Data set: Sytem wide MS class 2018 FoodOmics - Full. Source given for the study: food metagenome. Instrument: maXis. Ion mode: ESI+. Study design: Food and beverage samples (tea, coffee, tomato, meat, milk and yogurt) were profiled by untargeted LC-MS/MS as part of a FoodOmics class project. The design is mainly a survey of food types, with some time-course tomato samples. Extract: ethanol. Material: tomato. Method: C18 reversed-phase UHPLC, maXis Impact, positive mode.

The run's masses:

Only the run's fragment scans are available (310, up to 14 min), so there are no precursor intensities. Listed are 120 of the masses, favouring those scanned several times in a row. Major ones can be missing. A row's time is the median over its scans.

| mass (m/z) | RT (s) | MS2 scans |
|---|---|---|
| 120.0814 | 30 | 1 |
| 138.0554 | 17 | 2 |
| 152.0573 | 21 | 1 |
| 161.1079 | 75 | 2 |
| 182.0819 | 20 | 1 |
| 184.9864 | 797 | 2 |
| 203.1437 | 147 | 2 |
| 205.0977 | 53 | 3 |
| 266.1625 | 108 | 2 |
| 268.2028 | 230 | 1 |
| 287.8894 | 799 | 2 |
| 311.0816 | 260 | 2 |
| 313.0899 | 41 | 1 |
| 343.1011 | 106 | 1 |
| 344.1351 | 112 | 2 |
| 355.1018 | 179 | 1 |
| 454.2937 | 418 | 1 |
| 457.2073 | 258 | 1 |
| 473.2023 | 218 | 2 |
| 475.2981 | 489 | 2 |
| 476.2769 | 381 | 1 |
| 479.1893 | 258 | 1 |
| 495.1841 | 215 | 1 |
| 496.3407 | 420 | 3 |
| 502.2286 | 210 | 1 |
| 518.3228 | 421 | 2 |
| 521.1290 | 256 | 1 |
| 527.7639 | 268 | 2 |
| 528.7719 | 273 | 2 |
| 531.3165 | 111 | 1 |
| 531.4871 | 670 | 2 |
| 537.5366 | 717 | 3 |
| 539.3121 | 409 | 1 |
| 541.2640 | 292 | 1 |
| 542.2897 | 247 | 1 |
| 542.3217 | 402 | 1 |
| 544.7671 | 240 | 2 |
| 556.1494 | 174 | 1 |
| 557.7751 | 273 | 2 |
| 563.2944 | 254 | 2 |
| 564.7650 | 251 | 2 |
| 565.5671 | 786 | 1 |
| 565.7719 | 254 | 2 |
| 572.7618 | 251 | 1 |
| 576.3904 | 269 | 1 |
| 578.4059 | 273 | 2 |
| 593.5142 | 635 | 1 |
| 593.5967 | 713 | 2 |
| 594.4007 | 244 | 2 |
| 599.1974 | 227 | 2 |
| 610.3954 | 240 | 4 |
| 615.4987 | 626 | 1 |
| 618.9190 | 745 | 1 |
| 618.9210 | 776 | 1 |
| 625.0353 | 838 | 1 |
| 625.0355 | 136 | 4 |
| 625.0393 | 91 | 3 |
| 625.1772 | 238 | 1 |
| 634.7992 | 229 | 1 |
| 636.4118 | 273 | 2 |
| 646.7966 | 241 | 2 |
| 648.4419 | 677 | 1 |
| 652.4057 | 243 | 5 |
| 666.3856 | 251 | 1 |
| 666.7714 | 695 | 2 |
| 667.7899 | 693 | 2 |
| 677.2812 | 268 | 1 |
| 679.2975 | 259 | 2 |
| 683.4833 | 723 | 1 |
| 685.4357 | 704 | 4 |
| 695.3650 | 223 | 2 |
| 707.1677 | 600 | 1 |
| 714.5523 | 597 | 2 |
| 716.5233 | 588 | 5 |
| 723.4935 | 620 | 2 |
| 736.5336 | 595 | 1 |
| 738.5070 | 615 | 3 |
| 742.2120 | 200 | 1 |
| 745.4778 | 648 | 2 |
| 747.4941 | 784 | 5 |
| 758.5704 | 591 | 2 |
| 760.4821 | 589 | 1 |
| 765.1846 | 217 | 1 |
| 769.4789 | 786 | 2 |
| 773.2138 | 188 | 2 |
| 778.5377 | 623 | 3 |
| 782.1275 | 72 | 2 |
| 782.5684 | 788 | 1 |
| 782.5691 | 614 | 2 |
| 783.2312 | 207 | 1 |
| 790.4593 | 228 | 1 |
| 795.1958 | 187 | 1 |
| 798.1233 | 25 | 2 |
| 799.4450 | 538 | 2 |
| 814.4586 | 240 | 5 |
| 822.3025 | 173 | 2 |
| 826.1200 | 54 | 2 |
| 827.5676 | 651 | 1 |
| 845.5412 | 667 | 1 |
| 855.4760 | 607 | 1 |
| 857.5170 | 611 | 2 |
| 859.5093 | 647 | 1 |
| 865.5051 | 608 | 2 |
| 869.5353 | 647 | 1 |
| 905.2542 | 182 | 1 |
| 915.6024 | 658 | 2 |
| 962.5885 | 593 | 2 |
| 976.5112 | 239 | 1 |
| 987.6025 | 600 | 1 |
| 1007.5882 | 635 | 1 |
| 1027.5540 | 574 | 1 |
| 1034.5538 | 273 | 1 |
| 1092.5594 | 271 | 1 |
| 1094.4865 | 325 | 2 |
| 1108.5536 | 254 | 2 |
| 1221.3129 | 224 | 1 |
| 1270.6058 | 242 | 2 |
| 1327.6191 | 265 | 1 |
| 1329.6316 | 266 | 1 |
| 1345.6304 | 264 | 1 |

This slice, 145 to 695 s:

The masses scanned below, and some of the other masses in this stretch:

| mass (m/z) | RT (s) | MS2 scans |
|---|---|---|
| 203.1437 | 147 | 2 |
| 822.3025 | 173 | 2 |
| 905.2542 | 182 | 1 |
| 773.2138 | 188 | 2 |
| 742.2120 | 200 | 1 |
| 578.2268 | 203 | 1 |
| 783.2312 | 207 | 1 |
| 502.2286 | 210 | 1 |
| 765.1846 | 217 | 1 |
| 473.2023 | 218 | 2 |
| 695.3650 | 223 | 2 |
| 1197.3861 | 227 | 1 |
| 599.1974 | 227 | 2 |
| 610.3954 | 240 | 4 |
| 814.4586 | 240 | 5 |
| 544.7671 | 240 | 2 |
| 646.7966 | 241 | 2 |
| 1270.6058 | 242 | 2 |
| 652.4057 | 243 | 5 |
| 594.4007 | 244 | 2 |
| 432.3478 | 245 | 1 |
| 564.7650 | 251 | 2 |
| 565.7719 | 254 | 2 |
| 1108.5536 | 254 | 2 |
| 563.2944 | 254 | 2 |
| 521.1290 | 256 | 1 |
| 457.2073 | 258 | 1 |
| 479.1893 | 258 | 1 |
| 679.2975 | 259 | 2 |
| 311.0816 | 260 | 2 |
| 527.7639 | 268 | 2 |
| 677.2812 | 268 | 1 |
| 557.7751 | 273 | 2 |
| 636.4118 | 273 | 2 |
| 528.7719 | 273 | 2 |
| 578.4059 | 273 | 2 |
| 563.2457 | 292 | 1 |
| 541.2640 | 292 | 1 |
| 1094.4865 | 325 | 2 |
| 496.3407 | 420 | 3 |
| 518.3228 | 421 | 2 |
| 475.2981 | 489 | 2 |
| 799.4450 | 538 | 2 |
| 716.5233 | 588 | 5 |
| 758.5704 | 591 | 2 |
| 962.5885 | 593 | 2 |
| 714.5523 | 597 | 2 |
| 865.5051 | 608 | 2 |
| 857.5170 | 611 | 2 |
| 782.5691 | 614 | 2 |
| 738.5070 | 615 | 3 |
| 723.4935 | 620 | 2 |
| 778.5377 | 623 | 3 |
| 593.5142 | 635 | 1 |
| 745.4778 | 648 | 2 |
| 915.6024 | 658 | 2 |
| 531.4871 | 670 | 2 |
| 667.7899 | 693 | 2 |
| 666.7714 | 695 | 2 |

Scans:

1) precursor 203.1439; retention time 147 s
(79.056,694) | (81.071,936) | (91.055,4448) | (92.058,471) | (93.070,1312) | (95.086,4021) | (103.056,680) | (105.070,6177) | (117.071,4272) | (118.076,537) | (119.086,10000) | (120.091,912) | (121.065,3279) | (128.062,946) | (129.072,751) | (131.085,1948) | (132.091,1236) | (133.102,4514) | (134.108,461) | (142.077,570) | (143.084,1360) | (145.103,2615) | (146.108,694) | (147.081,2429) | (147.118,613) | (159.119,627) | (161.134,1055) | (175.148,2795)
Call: Composition C14H19O+; not identified further. Confidence 0.99.
Fragment ions: 175.148 = C13H19+; 161.134 = C12H17+; 147.118 = C11H15+; 147.081 = C10H11O+; 133.102 = C10H13+; 121.065 = C8H9O+; 119.086 = C9H11+; 117.071 = C9H9+; 105.070 = C8H9+; 103.056 = C8H7+; 95.086 = C7H11+; 93.070 = C7H9+; 91.055 = C7H7+; 81.071 = C6H9+

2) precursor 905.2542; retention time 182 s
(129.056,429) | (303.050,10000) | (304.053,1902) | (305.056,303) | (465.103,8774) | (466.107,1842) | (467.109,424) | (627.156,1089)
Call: C38H49O25+; most likely C38H48O25 as [M+H]+. No structure assigned. Confidence 0.97.
Fragment ions: 627.156 = C27H31O17+; 465.103 = C21H21O12+; 303.050 = C15H11O7+; 129.056 = C6H9O3+

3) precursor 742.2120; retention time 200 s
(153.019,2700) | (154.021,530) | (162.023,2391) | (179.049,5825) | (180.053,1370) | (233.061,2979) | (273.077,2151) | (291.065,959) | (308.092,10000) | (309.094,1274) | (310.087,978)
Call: Composition C31H40N3O16S+; not identified further. Confidence 0.94. Class: Carboxylic acids and derivatives.
Fragment ions: 162.023 = C5H8NO3S+; 153.019 = C7H5O4+

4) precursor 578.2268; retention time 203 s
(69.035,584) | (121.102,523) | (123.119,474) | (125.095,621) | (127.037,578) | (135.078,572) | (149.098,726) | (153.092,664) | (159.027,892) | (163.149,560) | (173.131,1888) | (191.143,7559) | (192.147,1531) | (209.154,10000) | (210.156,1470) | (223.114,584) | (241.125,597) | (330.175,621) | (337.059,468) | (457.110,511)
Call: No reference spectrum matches. Formula: undetermined. By mass alone: 163.149 C12H19+, 153.092 C9H13O2+, 121.102 C9H13+.

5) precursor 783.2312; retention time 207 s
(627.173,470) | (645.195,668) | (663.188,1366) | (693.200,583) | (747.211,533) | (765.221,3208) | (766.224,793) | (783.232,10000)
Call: Ion formula probably C33H44NaO20+. Another ion of the same compound would help confirm this. Confidence 0.68.
Fragment ions: 783.232 = C33H44NaO20+ precursor; 765.221 = C33H42NaO19+; 693.200 = C30H38NaO17+; 663.188 = C29H36NaO16+

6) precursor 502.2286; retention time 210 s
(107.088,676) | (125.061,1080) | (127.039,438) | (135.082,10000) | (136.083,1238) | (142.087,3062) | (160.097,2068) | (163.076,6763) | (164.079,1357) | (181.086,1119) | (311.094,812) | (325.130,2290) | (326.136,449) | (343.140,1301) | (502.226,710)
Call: Ion formula probably C23H36NO11+. Confidence 0.66.
Fragment ions: 502.226 = C23H36NO11+ precursor; 343.140 = C16H23O8+; 325.130 = C16H21O7+; 181.086 = C10H13O3+; 163.076 = C10H11O2+; 160.097 = C7H14NO3+; 142.087 = C7H12NO2+; 135.082 = C9H11O+; 127.039 = C6H7O3+; 125.061 = C7H9O2+

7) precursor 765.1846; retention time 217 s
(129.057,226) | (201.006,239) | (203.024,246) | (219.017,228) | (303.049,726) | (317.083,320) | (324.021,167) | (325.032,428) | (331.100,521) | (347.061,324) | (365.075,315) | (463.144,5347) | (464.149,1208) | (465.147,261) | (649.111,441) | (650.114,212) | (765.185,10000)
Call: C32H38NaO20+; most likely C32H38O20 as [M+Na]+. No structure assigned. Confidence 0.97. Class: Flavonoids.
Fragment ions: 765.185 = C32H38NaO20+ precursor; 365.075 = C13H17O12+; 325.032 = C15H10NaO7+; 317.083 = C20H13O4+
Ranked candidates for C32H38O20 [M+Na]+: 8% Helicianeoide B, CC1OC(Oc2c(-c3ccc(O)c(O)c3)oc3cc(O)cc(O)c3c2=O)C(OC2OC(COC3OCC(O)C(O)C3O)C(O)C(O)C2O)C(O)C1O; 4% quercetin 3-(2G-xylosylrutinoside), CC1OC(OCC2OC(Oc3c(-c4ccc(O)c(O)c4)oc4cc(O)cc(O)c4c3=O)C(OC3OCC(O)C(O)C3O)C(O)C2O)C(O)C(O)C1O; 4% CC1OC(OCC2OC(Oc3c(-c4ccc(O)c(O)c4)oc4cc(O)cc(O)c4c3=O)C(O)C(OC3OCC(O)(CO)C3O)C2O)C(O)C(O)C1O; 84% other

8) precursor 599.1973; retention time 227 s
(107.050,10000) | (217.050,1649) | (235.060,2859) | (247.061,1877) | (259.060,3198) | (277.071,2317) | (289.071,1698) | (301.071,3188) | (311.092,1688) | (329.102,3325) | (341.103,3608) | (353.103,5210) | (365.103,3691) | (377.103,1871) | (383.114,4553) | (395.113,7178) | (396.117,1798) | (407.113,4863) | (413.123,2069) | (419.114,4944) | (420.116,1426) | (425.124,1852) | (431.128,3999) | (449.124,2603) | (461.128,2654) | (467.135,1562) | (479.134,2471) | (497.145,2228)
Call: Composition C27H35O15+; not identified further. Confidence 0.99. Class: Linear 1,3-diarylpropanoids.
Fragment ions: 497.145 = C26H25O10+; 479.134 = C26H23O9+; 467.135 = C25H23O9+; 461.128 = C19H25O13+; 449.124 = C25H21O8+; 419.114 = C24H19O7+; 341.103 = C19H17O6+; 329.102 = C18H17O6+; 311.092 = C18H15O5+; 301.071 = C16H13O6+; 289.071 = C15H13O6+; 277.071 = C14H13O6+; 259.060 = C14H11O5+; 247.061 = C13H11O5+; 235.060 = C12H11O5+; 217.050 = C12H9O4+; 107.050 = C7H7O+

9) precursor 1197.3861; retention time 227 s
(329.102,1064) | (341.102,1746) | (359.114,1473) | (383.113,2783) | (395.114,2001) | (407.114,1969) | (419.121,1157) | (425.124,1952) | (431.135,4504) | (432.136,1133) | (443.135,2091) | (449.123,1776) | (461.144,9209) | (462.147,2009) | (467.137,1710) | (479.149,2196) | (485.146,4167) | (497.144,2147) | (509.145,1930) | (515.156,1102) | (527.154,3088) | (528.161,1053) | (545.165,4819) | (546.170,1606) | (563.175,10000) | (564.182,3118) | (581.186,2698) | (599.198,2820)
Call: Composition C54H69O30+; not identified further. Confidence 0.93. Class: Linear 1,3-diarylpropanoids.
Fragment ions: 515.156 = C26H27O11+; 509.145 = C27H25O10+; 497.144 = C26H25O10+; 485.146 = C25H25O10+; 479.149 = C30H23O6+; 467.137 = C25H23O9+; 461.144 = C23H25O10+; 449.123 = C25H21O8+; 443.135 = C23H23O9+; 431.135 = C22H23O9+; 425.124 = C23H21O8+; 419.121 = C17H23O12+; 407.114 = C23H19O7+; 395.114 = C22H19O7+; 383.113 = C21H19O7+; 359.114 = C19H19O7+; 341.102 = C19H17O6+; 329.102 = C18H17O6+

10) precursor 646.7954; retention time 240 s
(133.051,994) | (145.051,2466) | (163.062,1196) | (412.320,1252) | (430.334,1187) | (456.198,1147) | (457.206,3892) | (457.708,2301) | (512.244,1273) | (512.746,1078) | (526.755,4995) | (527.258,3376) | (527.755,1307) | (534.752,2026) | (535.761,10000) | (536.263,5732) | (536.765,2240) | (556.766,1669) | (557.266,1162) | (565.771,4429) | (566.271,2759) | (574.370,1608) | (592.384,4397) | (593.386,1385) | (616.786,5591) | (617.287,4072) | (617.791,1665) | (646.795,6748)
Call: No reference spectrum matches. Formula: undetermined. Neutral losses: CH2O to 616.786.

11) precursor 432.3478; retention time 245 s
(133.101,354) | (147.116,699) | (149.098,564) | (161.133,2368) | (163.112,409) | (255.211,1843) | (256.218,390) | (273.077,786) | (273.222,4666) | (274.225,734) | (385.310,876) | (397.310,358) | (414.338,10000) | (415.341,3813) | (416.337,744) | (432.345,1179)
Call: C27H46NO3+; most likely C27H45NO3 as [M+H]+. No structure assigned. Confidence 0.99. Class: Steroids and steroid derivatives.
Fragment ions: 432.345 = C27H46NO3+ precursor; 414.338 = C27H44NO2+; 385.310 = C26H41O2+; 273.222 = C19H29O+; 255.211 = C19H27+; 163.112 = C11H15O+; 161.133 = C12H17+; 149.098 = C10H13O+; 147.116 = C11H15+
Ranked candidates for C27H45NO3 [M+H]+: 9% CC1CNC2(OC3CC4C5CCC6CC(O)CCC6(C)C5CCC4(C)C3C2C)C(O)C1; 4% CC1CNC2C(C)C3C(CC4C5CCC6CC(O)CCC6(C)C5CCC43C)OC2(O)C1; 4% CC1CNC2(CC1O)OC1CC3C4CCC5CC(O)CCC5(C)C4CCC3(C)C1C2C; 83% other

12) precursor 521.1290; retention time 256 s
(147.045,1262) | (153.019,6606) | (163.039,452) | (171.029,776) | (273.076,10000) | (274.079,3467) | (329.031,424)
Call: C24H25O13+; most likely C24H24O13 as [M+H]+. No structure assigned. Confidence 0.94. Class: Flavonoids.
Fragment ions: 329.031 = C16H9O8+; 273.076 = C15H13O5+; 171.029 = C7H7O5+; 163.039 = C9H7O3+; 153.019 = C7H5O4+; 147.045 = C9H7O2+
Ranked candidates for C24H24O13 [M+H]+: 48% O=C(O)CC(=O)OCC1OC(Oc2cc(O)c3c(c2)OC(c2ccc(O)cc2)CC3=O)C(O)C(O)C1O; 4% O=C(O)CC(=O)OCC1OC(Oc2ccc(C3CC(=O)c4c(O)cc(O)cc4O3)cc2)C(O)C(O)C1O (in silico); 48% other

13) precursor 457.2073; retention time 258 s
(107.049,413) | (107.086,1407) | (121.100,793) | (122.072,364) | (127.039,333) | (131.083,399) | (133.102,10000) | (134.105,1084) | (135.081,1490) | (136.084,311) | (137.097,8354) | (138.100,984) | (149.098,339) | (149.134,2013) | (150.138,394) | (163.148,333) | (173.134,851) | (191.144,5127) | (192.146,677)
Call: Composition C22H33O10+; not identified further. Confidence 0.98. Class: Fatty Acyls.
Fragment ions: 191.144 = C13H19O+; 173.134 = C13H17+; 149.134 = C11H17+; 137.097 = C9H13O+; 135.081 = C9H11O+; 133.102 = C10H13+; 107.086 = C8H11+; 107.049 = C7H7O+

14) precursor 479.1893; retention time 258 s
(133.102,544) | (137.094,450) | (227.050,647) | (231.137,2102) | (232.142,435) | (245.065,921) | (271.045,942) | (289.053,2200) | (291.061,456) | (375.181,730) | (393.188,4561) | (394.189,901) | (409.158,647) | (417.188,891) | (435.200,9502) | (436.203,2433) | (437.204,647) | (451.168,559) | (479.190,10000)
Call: C22H32NaO10+; most likely C22H32O10 as [M+Na]+. No structure assigned. Confidence 0.96.
Fragment ions: 479.190 = C22H32NaO10+ precursor; 435.200 = C21H32NaO8+; 417.188 = C21H30NaO7+; 393.188 = C19H30NaO7+; 289.053 = C9H14NaO9+; 231.137 = C13H20NaO2+; 137.094 = C7H14NaO+; 133.102 = C10H13+
Ranked candidates for C22H32O10 [M+Na]+: 19% CC1=CC(=O)CC(C)(C)C1C=CC(C)OC1OC(COC(=O)CC(=O)O)C(O)C(O)C1O (in silico); 81% other

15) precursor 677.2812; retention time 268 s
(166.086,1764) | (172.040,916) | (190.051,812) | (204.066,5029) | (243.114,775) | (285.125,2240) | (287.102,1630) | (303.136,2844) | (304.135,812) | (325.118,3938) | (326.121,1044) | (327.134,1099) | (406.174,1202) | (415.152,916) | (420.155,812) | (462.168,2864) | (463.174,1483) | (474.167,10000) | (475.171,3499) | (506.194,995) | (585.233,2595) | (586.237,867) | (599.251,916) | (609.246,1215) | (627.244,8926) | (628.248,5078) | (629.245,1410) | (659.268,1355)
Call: C35H41N4O10+; most likely C35H40N4O10 as [M+H]+. No structure assigned. Confidence 0.98. Class: Tetrapyrroles and derivatives.
Fragment ions: 627.244 = C34H35N4O8+; 609.246 = C32H37N2O10+; 599.251 = C33H35N4O7+; 506.194 = C27H28N3O7+; 474.167 = C26H24N3O6+; 462.168 = C25H24N3O6+; 420.155 = C23H22N3O5+; 415.152 = C21H23N2O7+; 406.174 = C17H28NO10+; 327.134 = C18H19N2O4+; 325.118 = C18H17N2O4+; 303.136 = C16H19N2O4+; 287.102 = C15H15N2O4+; 285.125 = C16H17N2O3+; 243.114 = C14H15N2O2+; 204.066 = C11H10NO3+; 190.051 = C10H8NO3+; 172.040 = C10H6NO2+; 166.086 = C7H10N4O+•
Ranked candidates for C35H40N4O10 [M+H]+: 11% Ep-PxB-3, COC(=O)C1C(=O)c2c([nH]c(Cc3[nH]c(C=O)c(C)c3CCO)c2C)C1c1[nH]c(C=C2NC(=O)C(C(O)CO)=C2C)c(C)c1CCC(=O)O (in silico); 89% other

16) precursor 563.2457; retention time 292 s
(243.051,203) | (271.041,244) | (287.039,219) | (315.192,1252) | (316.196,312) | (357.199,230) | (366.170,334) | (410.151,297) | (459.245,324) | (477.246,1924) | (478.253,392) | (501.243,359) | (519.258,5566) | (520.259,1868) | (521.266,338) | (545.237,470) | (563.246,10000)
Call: C27H40NaO11+; most likely C27H40O11 as [M+Na]+. No structure assigned. Confidence 0.96.
Fragment ions: 563.246 = C27H40NaO11+ precursor; 545.237 = C27H38NaO10+; 519.258 = C26H40NaO9+; 477.246 = C24H38NaO8+; 315.192 = C18H28NaO3+

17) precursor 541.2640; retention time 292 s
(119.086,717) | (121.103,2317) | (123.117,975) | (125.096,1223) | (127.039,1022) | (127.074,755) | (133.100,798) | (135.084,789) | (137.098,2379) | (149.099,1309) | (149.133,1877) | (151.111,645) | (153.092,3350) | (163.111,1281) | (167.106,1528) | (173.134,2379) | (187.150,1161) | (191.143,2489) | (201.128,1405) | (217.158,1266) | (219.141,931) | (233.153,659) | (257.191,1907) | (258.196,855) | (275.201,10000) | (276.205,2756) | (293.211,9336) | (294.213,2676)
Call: Elutes with scan 16, and together they fit one molecule, C27H40O11, as [M+Na]+ there and [M+H]+ here. The ion is then C27H41O11+.
Fragment ions: 293.211 = C18H29O3+; 275.201 = C18H27O2+; 257.191 = C18H25O+; 233.153 = C15H21O2+; 217.158 = C15H21O+; 201.128 = C14H17O+; 191.143 = C13H19O+; 187.150 = C14H19+; 167.106 = C10H15O2+; 163.111 = C11H15O+; 153.092 = C9H13O2+; 149.133 = C11H17+; 127.039 = C6H7O3+; 125.096 = C8H13O+; 123.117 = C9H15+; 119.086 = C9H11+

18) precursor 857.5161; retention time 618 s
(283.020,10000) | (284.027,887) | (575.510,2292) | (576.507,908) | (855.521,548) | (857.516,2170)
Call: C43H79NaO13P+; most likely C43H79O13P as [M+Na]+. No structure assigned. Confidence 0.98. Class: Glycerophospholipids.
Fragment ions: 857.516 = C43H79NaO13P+ precursor; 283.020 = C6H13NaO9P+

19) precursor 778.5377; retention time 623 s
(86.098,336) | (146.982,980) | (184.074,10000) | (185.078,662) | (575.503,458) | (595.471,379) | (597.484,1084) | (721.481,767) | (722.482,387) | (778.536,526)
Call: Lipid PC 36:6 (C44H76NO8P, [M+H]+); chains and positions are not fixed. Confidence 0.97.
Fragment ions: 778.536 = C44H77NO8P+ precursor; 721.481 = C41H70O8P+; 575.503 = C37H67O4+; 184.074 = C5H15NO4P+

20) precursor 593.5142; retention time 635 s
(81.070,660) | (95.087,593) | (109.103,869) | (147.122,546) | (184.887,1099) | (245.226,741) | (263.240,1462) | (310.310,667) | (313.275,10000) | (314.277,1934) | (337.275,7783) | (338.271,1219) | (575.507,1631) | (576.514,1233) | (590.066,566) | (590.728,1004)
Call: C37H69O5+; most likely C37H68O5 as [M+H]+. No structure assigned. Confidence 0.96. Class: Glycerolipids.
Fragment ions: 576.514 = C37H68O4+•; 575.507 = C37H67O4+; 337.275 = C21H37O3+; 313.275 = C19H37O3+; 245.226 = C18H29+; 109.103 = C8H13+; 95.087 = C7H11+; 81.070 = C6H9+

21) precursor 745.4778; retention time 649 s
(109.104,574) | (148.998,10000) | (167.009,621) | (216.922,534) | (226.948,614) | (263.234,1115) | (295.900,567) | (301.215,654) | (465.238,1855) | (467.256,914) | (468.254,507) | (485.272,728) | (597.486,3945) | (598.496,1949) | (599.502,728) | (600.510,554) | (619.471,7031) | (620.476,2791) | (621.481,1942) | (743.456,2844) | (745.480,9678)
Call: C41H71NaO8P+; most likely C41H71O8P as [M+Na]+. No structure assigned. Confidence 0.94. Class: Glycerophospholipids.
Fragment ions: 745.480 = C41H71NaO8P+ precursor; 465.238 = C23H39NaO6P+; 263.234 = C16H32NaO+; 167.009 = C2H9NaO5P+; 148.998 = C2H7NaO4P+

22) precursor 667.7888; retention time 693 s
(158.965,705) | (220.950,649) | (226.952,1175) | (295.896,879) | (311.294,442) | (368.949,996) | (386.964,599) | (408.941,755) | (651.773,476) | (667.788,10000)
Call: Likely inorganic or metal-containing ion. Confidence 0.80.

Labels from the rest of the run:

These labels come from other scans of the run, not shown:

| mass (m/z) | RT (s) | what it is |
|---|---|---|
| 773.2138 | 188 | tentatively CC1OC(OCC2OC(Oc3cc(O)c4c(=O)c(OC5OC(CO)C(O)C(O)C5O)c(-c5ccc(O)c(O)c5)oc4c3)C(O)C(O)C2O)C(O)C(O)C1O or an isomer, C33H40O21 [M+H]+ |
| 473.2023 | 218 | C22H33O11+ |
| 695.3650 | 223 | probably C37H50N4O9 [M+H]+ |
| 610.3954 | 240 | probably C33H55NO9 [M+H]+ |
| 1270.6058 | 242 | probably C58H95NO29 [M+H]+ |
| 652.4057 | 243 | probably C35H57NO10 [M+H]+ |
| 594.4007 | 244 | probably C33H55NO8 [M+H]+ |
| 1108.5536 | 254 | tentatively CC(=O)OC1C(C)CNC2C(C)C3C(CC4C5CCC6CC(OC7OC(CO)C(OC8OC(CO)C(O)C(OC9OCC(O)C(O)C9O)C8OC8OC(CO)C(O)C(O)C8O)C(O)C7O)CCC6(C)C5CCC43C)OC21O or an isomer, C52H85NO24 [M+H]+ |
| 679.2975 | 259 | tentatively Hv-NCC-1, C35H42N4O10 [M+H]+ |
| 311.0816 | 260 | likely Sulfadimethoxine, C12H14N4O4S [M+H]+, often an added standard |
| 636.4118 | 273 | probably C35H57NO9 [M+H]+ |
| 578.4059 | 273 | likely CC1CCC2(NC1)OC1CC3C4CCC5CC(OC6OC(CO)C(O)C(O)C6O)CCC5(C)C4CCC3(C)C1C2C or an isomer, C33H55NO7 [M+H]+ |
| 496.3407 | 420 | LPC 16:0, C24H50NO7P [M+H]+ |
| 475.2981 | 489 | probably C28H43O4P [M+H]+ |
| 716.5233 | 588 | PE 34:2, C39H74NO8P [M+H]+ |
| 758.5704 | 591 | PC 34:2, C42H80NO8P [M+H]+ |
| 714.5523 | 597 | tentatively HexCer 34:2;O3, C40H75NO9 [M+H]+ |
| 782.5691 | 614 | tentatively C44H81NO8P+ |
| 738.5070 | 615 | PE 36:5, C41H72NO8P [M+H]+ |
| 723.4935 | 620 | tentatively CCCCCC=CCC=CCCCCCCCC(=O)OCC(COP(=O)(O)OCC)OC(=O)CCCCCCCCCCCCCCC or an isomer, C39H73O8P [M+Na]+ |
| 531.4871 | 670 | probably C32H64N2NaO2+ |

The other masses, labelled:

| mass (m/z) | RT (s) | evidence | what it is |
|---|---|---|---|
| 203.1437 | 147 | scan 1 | C14H19O+ |
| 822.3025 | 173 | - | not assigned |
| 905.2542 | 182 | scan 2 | probably C38H48O25 [M+H]+ |
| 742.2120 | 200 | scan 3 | C31H40N3O16S+ |
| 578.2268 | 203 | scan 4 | not assigned |
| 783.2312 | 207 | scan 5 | tentatively C33H44NaO20+ |
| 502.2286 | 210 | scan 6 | tentatively C23H36NO11+ |
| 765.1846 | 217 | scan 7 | probably C32H38O20 [M+Na]+ |
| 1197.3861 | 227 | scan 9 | C54H69O30+ |
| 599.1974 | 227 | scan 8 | C27H35O15+ |
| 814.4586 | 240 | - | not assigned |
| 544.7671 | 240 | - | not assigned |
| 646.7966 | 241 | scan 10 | not assigned |
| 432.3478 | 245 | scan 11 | probably C27H45NO3 [M+H]+ |
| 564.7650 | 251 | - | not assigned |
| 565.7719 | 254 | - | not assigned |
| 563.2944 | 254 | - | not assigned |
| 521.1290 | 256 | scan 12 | probably C24H24O13 [M+H]+ |
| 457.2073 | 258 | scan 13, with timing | probably [M+H]+ of the molecule that gives 479.1893 (C22H32O10) |
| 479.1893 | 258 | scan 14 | probably C22H32O10 [M+Na]+ |
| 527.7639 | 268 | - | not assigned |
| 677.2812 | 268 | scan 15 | probably C35H40N4O10 [M+H]+ |
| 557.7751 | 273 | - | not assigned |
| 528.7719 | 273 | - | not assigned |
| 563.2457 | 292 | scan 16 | probably C27H40O11 [M+Na]+ |
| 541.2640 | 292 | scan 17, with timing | probably [M+H]+ of the molecule that gives 563.2457 (C27H40O11) |
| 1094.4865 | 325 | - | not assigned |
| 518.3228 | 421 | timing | probably [M+Na]+ of the molecule that gives 496.3407 (LPC 16:0) |
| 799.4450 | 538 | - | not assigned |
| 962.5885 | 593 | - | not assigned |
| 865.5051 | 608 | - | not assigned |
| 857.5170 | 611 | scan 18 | probably C43H79O13P [M+Na]+ |
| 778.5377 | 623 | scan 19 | PC 36:6, C44H76NO8P [M+H]+ |
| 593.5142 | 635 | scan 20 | probably C37H68O5 [M+H]+ |
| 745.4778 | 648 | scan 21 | probably C41H71O8P [M+Na]+ |
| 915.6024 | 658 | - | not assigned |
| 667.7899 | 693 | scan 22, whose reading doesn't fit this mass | not assigned |
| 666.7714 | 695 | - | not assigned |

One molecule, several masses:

- At 258 s, 2 masses probably come from one molecule, C22H32O10: 479.1893 [M+Na]+ and 457.2073 [M+H]+.
- At 292 s, 2 masses probably come from one molecule, C27H40O11: 563.2457 [M+Na]+ and 541.2640 [M+H]+.
- At 420 s, 2 masses probably come from one molecule, LPC 16:0 (C24H50NO7P): 496.3407 [M+H]+ and 518.3228 [M+Na]+.